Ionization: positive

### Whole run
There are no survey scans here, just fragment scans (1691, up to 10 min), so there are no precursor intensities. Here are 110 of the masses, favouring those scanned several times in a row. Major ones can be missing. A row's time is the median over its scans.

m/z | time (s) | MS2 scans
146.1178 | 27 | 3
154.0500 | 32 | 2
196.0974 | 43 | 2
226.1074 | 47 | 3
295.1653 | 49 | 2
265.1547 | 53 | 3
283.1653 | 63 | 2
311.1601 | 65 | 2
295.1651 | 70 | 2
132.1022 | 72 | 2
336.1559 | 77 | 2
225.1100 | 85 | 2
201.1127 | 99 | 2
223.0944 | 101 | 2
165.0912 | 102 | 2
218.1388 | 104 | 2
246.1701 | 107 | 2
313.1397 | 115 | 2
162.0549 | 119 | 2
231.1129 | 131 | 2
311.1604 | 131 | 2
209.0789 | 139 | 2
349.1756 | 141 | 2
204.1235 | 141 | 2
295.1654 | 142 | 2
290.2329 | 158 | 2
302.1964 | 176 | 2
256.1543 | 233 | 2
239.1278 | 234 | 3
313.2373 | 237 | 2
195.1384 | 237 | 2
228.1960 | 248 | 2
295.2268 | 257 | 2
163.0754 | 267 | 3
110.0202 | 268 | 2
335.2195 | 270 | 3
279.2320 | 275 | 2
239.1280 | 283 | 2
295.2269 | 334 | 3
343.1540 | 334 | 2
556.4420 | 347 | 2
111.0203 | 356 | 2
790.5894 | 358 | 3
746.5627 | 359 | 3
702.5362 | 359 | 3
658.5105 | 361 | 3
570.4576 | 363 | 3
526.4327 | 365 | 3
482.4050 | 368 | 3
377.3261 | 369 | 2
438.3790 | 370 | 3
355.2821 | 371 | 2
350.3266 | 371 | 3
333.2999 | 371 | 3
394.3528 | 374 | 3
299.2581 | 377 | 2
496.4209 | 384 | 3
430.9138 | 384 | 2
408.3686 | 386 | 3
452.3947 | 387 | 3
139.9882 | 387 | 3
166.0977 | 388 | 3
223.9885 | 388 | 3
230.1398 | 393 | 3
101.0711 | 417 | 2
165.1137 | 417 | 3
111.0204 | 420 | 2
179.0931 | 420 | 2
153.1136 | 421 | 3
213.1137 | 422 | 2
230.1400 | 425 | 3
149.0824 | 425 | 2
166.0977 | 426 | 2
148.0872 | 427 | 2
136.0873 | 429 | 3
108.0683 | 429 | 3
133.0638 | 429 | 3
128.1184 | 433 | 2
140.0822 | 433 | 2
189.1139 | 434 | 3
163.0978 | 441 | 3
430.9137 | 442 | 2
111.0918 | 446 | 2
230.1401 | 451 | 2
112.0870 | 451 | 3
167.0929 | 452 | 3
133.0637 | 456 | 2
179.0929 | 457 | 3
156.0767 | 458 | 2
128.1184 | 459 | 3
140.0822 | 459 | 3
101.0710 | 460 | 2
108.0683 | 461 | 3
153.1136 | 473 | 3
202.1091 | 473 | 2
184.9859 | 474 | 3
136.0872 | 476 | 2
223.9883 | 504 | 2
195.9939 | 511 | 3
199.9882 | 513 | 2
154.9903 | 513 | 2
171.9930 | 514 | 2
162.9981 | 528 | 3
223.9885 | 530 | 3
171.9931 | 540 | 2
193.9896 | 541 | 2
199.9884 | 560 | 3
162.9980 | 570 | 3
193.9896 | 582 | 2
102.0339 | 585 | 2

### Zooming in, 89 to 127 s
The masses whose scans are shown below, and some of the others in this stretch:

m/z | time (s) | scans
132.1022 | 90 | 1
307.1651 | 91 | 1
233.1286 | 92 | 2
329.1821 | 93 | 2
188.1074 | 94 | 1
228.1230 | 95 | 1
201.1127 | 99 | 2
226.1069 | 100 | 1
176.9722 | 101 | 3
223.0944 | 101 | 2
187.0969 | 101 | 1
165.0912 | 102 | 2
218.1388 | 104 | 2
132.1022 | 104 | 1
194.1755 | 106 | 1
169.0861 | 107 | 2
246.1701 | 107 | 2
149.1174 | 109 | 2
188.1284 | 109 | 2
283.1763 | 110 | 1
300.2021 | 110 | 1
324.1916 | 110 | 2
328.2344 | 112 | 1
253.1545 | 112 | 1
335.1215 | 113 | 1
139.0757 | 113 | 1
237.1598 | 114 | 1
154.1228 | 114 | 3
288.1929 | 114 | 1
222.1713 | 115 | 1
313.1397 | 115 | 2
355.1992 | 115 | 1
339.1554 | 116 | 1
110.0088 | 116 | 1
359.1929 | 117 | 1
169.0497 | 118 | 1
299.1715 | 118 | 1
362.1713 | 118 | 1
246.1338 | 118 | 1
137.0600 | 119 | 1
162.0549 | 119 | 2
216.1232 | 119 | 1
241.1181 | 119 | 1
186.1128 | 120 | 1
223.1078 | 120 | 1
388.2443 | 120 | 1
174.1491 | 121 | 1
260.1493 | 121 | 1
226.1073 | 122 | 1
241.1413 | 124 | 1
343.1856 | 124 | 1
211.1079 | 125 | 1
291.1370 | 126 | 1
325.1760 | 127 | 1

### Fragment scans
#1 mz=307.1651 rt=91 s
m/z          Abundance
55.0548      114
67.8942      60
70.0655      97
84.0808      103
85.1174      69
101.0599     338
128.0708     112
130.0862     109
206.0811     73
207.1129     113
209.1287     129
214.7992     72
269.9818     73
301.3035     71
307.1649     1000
Tentative composition C16H23N2O4+. Another ion of the same compound would help confirm this. Confidence 0.62.
Assigned peaks: 55.0548: C4H7+; 70.0655: C4H8N+; 84.0808: C5H10N+; 101.0599: C5H9O2+; 128.0708: C6H10NO2+; 130.0862: C6H12NO2+; 206.0811: C11H12NO3+; 207.1129: C11H15N2O2+; 209.1287: C11H17N2O2+ (C5H6O2 lost); 307.1649: precursor

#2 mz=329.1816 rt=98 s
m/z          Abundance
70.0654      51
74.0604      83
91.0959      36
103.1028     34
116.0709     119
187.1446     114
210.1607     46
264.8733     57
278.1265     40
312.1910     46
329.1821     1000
Tentative composition C14H25N4O5+. This scan alone may not settle the call. Confidence 0.67.
Candidates for C14H24N4O5 [M+H]+, with the chance of each: CC(N)C(=O)NC(C)C(=O)NC(C)C(=O)N1CCCC1C(=O)O (0.10); Asn-Val-Pro, CC(C)C(NC(=O)C(N)CC(N)=O)C(=O)N1CCCC1C(=O)O (0.08); other (0.82)
Assigned peaks: 70.0654: C4H8N+; 74.0604: C3H8NO+; 116.0709: C5H10NO2+; 187.1446: C9H19N2O2+; 210.1607: C11H20N3O+; 278.1265: C14H18N2O4+•; 329.1821: precursor

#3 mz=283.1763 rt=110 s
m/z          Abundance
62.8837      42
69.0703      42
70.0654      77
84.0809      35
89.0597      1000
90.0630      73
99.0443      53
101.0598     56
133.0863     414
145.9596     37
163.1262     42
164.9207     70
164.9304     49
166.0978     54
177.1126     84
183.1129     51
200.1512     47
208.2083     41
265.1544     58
[M+H]+ of C12H26O7, probably Hexaethylene glycol, OCCOCCOCCOCCOCCOCCO. Confidence 0.81. Class: Organooxygen compounds. This scan alone may not settle the call.
Candidates for C12H26O7 [M+H]+, with the chance of each: Hexaethylene glycol, OCCOCCOCCOCCOCCOCCO (0.81); other (0.19)
Assigned peaks: 69.0703: C5H9+; 89.0597: C4H9O2+ (*CCOCCO); 99.0443: C5H7O2+; 101.0598: C5H9O2+; 133.0863: C6H13O3+ (*CCOCCOCCO); 177.1126: C8H17O4+ (*CCOCCOCCOCCO)

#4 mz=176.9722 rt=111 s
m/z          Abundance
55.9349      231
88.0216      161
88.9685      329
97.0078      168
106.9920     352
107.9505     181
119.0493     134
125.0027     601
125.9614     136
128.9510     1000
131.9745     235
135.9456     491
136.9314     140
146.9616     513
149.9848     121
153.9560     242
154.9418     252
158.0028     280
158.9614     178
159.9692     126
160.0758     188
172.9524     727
Reads as inorganic or metal-containing ion. Confidence 0.80.

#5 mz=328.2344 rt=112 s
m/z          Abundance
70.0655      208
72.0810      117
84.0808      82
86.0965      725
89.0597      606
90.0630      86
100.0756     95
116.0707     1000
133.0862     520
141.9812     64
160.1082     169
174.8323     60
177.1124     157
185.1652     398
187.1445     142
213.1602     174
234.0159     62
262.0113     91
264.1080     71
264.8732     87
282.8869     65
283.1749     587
Tentative composition C14H34NO7+. This scan alone may not settle the call. Confidence 0.73.
Assigned peaks: 89.0597: C4H9O2+; 133.0862: C6H13O3+; 177.1124: C8H17O4+; 283.1749: C12H27O7+ (C2H7N lost)

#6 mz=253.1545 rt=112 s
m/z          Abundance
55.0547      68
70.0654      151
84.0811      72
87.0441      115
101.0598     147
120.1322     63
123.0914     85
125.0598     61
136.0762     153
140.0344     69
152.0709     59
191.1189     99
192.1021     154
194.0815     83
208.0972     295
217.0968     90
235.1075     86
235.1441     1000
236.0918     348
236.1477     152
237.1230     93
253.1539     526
Tentative composition C13H21N2O3+. This scan alone may not settle the call. Confidence 0.81.
Assigned peaks: 55.0547: C4H7+; 70.0654: C4H8N+; 84.0811: C5H10N+; 87.0441: C4H7O2+; 101.0598: C5H9O2+; 123.0914: C7H11N2+; 125.0598: C7H9O2+; 136.0762: C8H10NO+; 140.0344: C6H6NO3+; 152.0709: C8H10NO2+; 191.1189: C11H15N2O+ (C2H6O2 lost); 192.1021: C11H14NO2+ (C2H7NO lost); 194.0815: C10H12NO3+ (C3H9N lost); 208.0972: C11H14NO3+ (C2H7N lost); 235.1441: C13H19N2O2+ (H2O lost); 237.1230: C12H17N2O3+ (CH4 lost); 253.1539: precursor

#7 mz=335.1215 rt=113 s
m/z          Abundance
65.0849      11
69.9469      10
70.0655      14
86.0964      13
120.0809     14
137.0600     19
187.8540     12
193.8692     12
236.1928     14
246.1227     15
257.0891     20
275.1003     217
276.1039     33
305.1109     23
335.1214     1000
Ion C14H20N2NaO6+, likely [M+Na]+ of C14H20N2O6; structure open. Confidence 0.72.
Assigned peaks: 70.0655: C4H8N+; 86.0964: C5H12N+; 120.0809: C8H10N+; 137.0600: C8H9O2+; 257.0891: C12H14N2NaO3+ (C2H6O3 lost); 275.1003: C12H16N2NaO4+ (C2H4O2 lost); 305.1109: C13H18N2NaO5+ (CH2O lost); 335.1214: precursor

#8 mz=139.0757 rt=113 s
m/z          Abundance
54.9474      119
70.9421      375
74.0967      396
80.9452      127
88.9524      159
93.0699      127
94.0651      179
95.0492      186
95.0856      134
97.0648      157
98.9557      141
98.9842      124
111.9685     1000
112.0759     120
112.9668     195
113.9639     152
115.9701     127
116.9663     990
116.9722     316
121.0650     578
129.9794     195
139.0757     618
Composition C8H11O2+; not identified further. This scan alone may not settle the call. Much of the strong signal is not assigned to this ion.

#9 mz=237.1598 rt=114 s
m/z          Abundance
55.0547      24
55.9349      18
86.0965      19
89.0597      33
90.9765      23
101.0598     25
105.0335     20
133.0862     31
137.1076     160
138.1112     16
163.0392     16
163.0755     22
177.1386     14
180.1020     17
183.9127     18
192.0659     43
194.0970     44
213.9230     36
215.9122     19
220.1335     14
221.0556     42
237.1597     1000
Tentative composition C13H21N2O2+. Confidence 0.87.
Assigned peaks: 55.0547: C4H7+; 86.0965: C5H12N+; 101.0598: C5H9O2+; 105.0335: C7H5O+; 137.1076: C8H13N2+; 163.0755: C10H11O2+ (C3H10N2 lost); 177.1386: C11H17N2+ (C2H4O2 lost); 180.1020: C10H14NO2+ (C3H7N lost); 220.1335: C13H18NO2+ (NH3 lost); 237.1597: precursor

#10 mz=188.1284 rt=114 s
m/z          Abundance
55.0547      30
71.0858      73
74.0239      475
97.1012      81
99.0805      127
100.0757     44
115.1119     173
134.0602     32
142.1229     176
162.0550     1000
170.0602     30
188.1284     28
Composition C9H18NO3+; not identified further. Much of the strong signal is not assigned to this ion.

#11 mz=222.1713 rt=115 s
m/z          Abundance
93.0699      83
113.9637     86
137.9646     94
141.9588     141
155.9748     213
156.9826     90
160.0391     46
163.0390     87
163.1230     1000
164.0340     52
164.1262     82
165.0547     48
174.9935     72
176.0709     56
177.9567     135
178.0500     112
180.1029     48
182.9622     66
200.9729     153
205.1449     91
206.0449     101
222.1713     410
Ion C11H20N5+, likely [M+H]+ of C11H19N5; structure open. Confidence 0.80.
Assigned peaks: 93.0699: C7H9+; 163.1230: C10H15N2+ (CH5N3 lost); 205.1449: C11H17N4+ (NH3 lost); 222.1713: precursor

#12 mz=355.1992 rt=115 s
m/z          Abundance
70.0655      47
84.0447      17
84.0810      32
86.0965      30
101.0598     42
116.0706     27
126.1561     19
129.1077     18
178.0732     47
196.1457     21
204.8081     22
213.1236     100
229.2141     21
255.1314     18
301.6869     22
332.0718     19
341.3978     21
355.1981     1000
By mass alone: 116.0706 C5H10NO2+, 101.0598 C5H9O2+, 86.0965 C5H12N+, 84.0810 C5H10N+, 84.0447 C4H6NO+, 70.0655 C4H8N+. Often a marker: 86.0965 (leucine or isoleucine immonium), 84.0810 (lysine or pipecolate immonium), 84.0447 (glutamate or glutamine fragment); isomers are possible.

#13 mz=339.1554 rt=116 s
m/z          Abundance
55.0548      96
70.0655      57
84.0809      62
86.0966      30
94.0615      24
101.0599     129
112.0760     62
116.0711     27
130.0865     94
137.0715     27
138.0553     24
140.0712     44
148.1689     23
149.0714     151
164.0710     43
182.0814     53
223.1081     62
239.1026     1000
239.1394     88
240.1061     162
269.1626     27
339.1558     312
Tentative composition C16H23N2O6+. Another ion of the same compound would help confirm this. Confidence 0.53.
Assigned peaks: 55.0548: C4H7+; 70.0655: C4H8N+; 84.0809: C5H10N+; 101.0599: C5H9O2+; 112.0760: C6H10NO+; 130.0865: C6H12NO2+; 140.0712: C7H10NO2+; 149.0714: C8H9N2O+; 164.0710: C9H10NO2+; 182.0814: C9H12NO3+; 223.1081: C11H15N2O3+; 239.1026: C11H15N2O4+; 239.1394: C12H19N2O3+; 339.1558: precursor

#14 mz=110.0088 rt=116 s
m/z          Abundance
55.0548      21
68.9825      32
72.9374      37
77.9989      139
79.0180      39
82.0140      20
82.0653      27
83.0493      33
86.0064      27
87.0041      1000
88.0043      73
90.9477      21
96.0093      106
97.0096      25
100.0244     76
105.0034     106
Likely magnesium adduct ion: MgC3H4NO2+. Confidence 0.94.

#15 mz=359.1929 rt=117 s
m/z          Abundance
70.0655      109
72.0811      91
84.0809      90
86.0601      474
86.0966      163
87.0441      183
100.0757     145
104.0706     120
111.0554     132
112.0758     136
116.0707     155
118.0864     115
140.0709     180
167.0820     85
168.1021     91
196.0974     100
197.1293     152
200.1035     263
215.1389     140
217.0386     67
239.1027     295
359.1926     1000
Tentative composition C15H27N4O6+. This spectrum alone may not be enough to confirm it. Confidence 0.60.
Assigned peaks: 70.0655: C4H8N+; 72.0811: C4H10N+; 84.0809: C5H10N+; 86.0601: C4H8NO+; 86.0966: C5H12N+; 87.0441: C4H7O2+; 100.0757: C5H10NO+; 104.0706: C4H10NO2+; 111.0554: C5H7N2O+; 112.0758: C6H10NO+; 116.0707: C5H10NO2+; 118.0864: C5H12NO2+; 140.0709: C7H10NO2+; 167.0820: C8H11N2O2+; 168.1021: C9H14NO2+; 196.0974: C10H14NO3+; 197.1293: C10H17N2O2+; 200.1035: C8H14N3O3+; 215.1389: C10H19N2O3+; 239.1027: C11H15N2O4+; 359.1926: precursor

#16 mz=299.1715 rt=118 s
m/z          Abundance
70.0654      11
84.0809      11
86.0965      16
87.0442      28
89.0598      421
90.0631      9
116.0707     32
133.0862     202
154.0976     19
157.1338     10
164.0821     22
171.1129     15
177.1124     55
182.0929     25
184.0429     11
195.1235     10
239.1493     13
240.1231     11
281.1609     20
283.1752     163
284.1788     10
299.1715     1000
Tentative composition C13H23N4O4+. This spectrum alone may not be enough to confirm it. Confidence 0.73.
Candidates for C13H22N4O4 [M+H]+, with the chance of each: CCCC(=O)NC(CCCN=C1NC(=O)C(C)N1)C(=O)O (in silico) (0.11); other (0.89)
Assigned peaks: 87.0442: C4H7O2+; 89.0598: C4H9O2+; 116.0707: C5H10NO2+; 133.0862: C6H13O3+; 154.0976: C7H12N3O+; 164.0821: C8H10N3O+; 177.1124: C8H17O4+; 182.0929: C8H12N3O2+; 281.1609: C13H21N4O3+ (H2O lost); 299.1715: precursor

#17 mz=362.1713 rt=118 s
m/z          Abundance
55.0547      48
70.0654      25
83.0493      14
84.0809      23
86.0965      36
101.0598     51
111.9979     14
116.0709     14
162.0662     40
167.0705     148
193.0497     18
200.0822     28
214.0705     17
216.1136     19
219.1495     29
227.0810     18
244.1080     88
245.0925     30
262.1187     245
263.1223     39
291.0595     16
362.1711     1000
Formula candidates: C18H24N3O5+, score 0.63. The first would be C18H23N3O5 as [M+H]+. If C18H24N3O5+: fragment formulas: 262.1187 C13H16N3O3+, 245.0925 C13H13N2O3+, 244.1080 C13H14N3O2+, 227.0810 C13H11N2O2+, 219.1495 C13H19N2O+, 216.1136 C12H14N3O+, 214.0705 C9H12NO5+, 200.0822 C11H10N3O+, 193.0497 C10H9O4+, 167.0705 C9H11O3+, 162.0662 C8H8N3O+, 116.0709 C5H10NO2+, 101.0598 C5H9O2+, 86.0965 C5H12N+, 84.0809 C5H10N+, 83.0493 C5H7O+, 70.0654 C4H8N+, 55.0547 C4H7+.

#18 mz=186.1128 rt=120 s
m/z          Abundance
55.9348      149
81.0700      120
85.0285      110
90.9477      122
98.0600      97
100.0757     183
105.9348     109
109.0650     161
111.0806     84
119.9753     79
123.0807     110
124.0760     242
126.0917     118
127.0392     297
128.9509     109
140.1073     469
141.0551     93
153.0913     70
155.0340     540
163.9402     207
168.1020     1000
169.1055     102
Tentative composition C9H16NO3+. Confidence 0.78.
Assigned peaks: 81.0700: C6H9+; 85.0285: C4H5O2+; 98.0600: C5H8NO+ (C4H8O2 lost); 100.0757: C5H10NO+ (C4H6O2 lost); 109.0650: C7H9O+ (C2H7NO2 lost); 111.0806: C7H11O+ (C2H5NO2 lost); 123.0807: C8H11O+ (CH5NO2 lost); 124.0760: C7H10NO+ (C2H6O2 lost); 126.0917: C7H12NO+ (C2H4O2 lost); 127.0392: C6H7O3+ (C3H9N lost); 140.1073: C8H14NO+ (CH2O2 lost); 141.0551: C7H9O3+ (C2H7N lost); 168.1020: C9H14NO2+ (H2O lost)

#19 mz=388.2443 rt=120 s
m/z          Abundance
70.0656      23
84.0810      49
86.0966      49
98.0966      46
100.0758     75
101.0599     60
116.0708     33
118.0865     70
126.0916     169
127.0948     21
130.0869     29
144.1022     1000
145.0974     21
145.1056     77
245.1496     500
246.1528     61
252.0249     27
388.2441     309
Tentative composition C18H34N3O6+. This spectrum alone may not be enough to confirm it. Confidence 0.57.
Assigned peaks: 84.0810: C5H10N+; 86.0966: C5H12N+; 98.0966: C6H12N+; 100.0758: C5H10NO+; 101.0599: C5H9O2+; 118.0865: C5H12NO2+; 126.0916: C7H12NO+; 144.1022: C7H14NO2+; 245.1496: C11H21N2O4+; 388.2441: precursor

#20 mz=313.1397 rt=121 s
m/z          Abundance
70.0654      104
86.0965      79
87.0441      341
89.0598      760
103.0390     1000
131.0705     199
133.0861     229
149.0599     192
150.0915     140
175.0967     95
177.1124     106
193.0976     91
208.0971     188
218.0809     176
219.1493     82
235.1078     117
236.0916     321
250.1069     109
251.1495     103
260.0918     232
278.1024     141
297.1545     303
Elutes with scan 7, and the two masses fit one molecule, C14H20N2O6, as [M+Na]+ there and [M+H]+ here. The ion is then C14H21N2O6+.
Assigned peaks: 70.0654: C4H8N+; 86.0965: C5H12N+; 87.0441: C4H7O2+; 89.0598: C4H9O2+; 103.0390: C4H7O3+; 131.0705: C6H11O3+; 133.0861: C6H13O3+; 149.0599: C9H9O2+; 150.0915: C9H12NO+; 175.0967: C8H15O4+; 177.1124: C8H17O4+; 193.0976: C10H13N2O2+; 208.0971: C11H14NO3+; 218.0809: C12H12NO3+; 235.1078: C12H15N2O3+ (C2H6O3 lost); 236.0916: C12H14NO4+ (C2H7NO2 lost); 250.1069: C13H16NO4+ (CH5NO2 lost); 260.0918: C14H14NO4+ (2 H2O + NH3 lost); 278.1024: C14H16NO5+ (H2O + NH3 lost)

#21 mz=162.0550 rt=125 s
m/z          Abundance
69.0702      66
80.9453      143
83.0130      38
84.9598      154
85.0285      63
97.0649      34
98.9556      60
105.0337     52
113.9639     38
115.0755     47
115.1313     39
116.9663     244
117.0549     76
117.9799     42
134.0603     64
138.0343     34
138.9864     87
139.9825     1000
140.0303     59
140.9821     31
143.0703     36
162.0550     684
Tentative composition C9H8NO2+. Much of the strong signal is not assigned to this ion.

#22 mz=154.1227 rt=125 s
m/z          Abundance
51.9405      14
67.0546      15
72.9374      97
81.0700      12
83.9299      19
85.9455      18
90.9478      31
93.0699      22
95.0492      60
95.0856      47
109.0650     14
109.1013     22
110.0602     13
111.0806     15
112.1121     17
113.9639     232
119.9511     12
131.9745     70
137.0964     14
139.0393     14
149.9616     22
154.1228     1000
Tentative composition C9H16NO+. This scan alone may not settle the call.

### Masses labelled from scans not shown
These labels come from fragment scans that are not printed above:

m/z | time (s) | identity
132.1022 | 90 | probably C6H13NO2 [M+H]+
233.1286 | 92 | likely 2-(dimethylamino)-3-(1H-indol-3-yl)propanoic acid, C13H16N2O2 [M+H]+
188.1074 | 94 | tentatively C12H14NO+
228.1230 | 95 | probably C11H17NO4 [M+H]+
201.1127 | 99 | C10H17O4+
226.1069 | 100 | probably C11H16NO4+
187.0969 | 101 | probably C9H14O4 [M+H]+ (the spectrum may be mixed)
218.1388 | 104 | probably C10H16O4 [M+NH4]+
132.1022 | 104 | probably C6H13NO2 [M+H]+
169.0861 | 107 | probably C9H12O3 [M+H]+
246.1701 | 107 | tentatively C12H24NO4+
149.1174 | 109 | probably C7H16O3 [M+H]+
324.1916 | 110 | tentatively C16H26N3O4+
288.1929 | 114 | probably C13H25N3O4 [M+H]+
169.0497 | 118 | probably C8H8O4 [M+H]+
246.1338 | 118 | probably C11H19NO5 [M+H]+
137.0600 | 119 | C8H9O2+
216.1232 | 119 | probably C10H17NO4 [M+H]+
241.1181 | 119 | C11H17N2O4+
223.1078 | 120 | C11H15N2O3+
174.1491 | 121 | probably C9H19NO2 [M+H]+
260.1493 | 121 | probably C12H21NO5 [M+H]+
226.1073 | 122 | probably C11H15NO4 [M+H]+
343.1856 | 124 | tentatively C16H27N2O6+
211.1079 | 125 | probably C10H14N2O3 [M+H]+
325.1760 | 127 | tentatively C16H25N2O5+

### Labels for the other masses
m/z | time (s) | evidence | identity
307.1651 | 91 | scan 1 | tentatively C16H23N2O4+
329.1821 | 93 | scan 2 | tentatively C14H25N4O5+
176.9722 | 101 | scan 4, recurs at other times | probably an inorganic or metal-containing ion (perhaps background, or a peak's tail)
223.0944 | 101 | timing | probably [M+Na]+ of the molecule that gives 218.1388 (C10H16O4)
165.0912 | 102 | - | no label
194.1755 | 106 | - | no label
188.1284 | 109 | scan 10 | probably C9H18NO3+ (the spectrum may be mixed)
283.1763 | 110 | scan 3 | likely Hexaethylene glycol, C12H26O7 [M+H]+, usually a lab contaminant
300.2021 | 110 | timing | probably [M+NH4]+ of the molecule that gives 283.1763 (likely Hexaethylene glycol), usually a lab contaminant
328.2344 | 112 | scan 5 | tentatively C14H34NO7+
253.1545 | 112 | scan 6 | tentatively C13H21N2O3+
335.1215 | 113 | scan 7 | probably C14H20N2O6 [M+Na]+
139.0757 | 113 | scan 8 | probably C8H11O2+ (the spectrum may be mixed)
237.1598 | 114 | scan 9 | tentatively C13H21N2O2+
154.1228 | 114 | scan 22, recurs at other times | tentatively C9H16NO+ (perhaps background, or a peak's tail)
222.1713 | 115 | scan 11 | probably C11H19N5 [M+H]+
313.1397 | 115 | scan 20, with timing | probably [M+H]+ of the molecule that gives 335.1215 (C14H20N2O6)
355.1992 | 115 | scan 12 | no label
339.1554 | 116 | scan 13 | tentatively C16H23N2O6+
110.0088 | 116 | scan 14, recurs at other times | probably a magnesium adduct ion (perhaps background, or a peak's tail)
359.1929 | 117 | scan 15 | tentatively C15H27N4O6+
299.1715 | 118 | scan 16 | tentatively C13H23N4O4+
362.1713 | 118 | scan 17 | no label
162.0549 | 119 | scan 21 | tentatively C9H8NO2+ (the spectrum may be mixed)
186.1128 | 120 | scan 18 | tentatively C9H16NO3+
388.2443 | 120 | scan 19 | tentatively C18H34N3O6+
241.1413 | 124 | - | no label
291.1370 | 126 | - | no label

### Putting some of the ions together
- At 104 s, 2 masses probably come from one molecule, C10H16O4: 218.1388 [M+NH4]+ and 223.0944 [M+Na]+.
- At 110 s, 2 masses probably come from one molecule, likely Hexaethylene glycol (C12H26O7), usually a lab contaminant: 283.1763 [M+H]+ and 300.2021 [M+NH4]+.
- At 113 s, 2 masses probably come from one molecule, C14H20N2O6: 335.1215 [M+Na]+ and 313.1397 [M+H]+.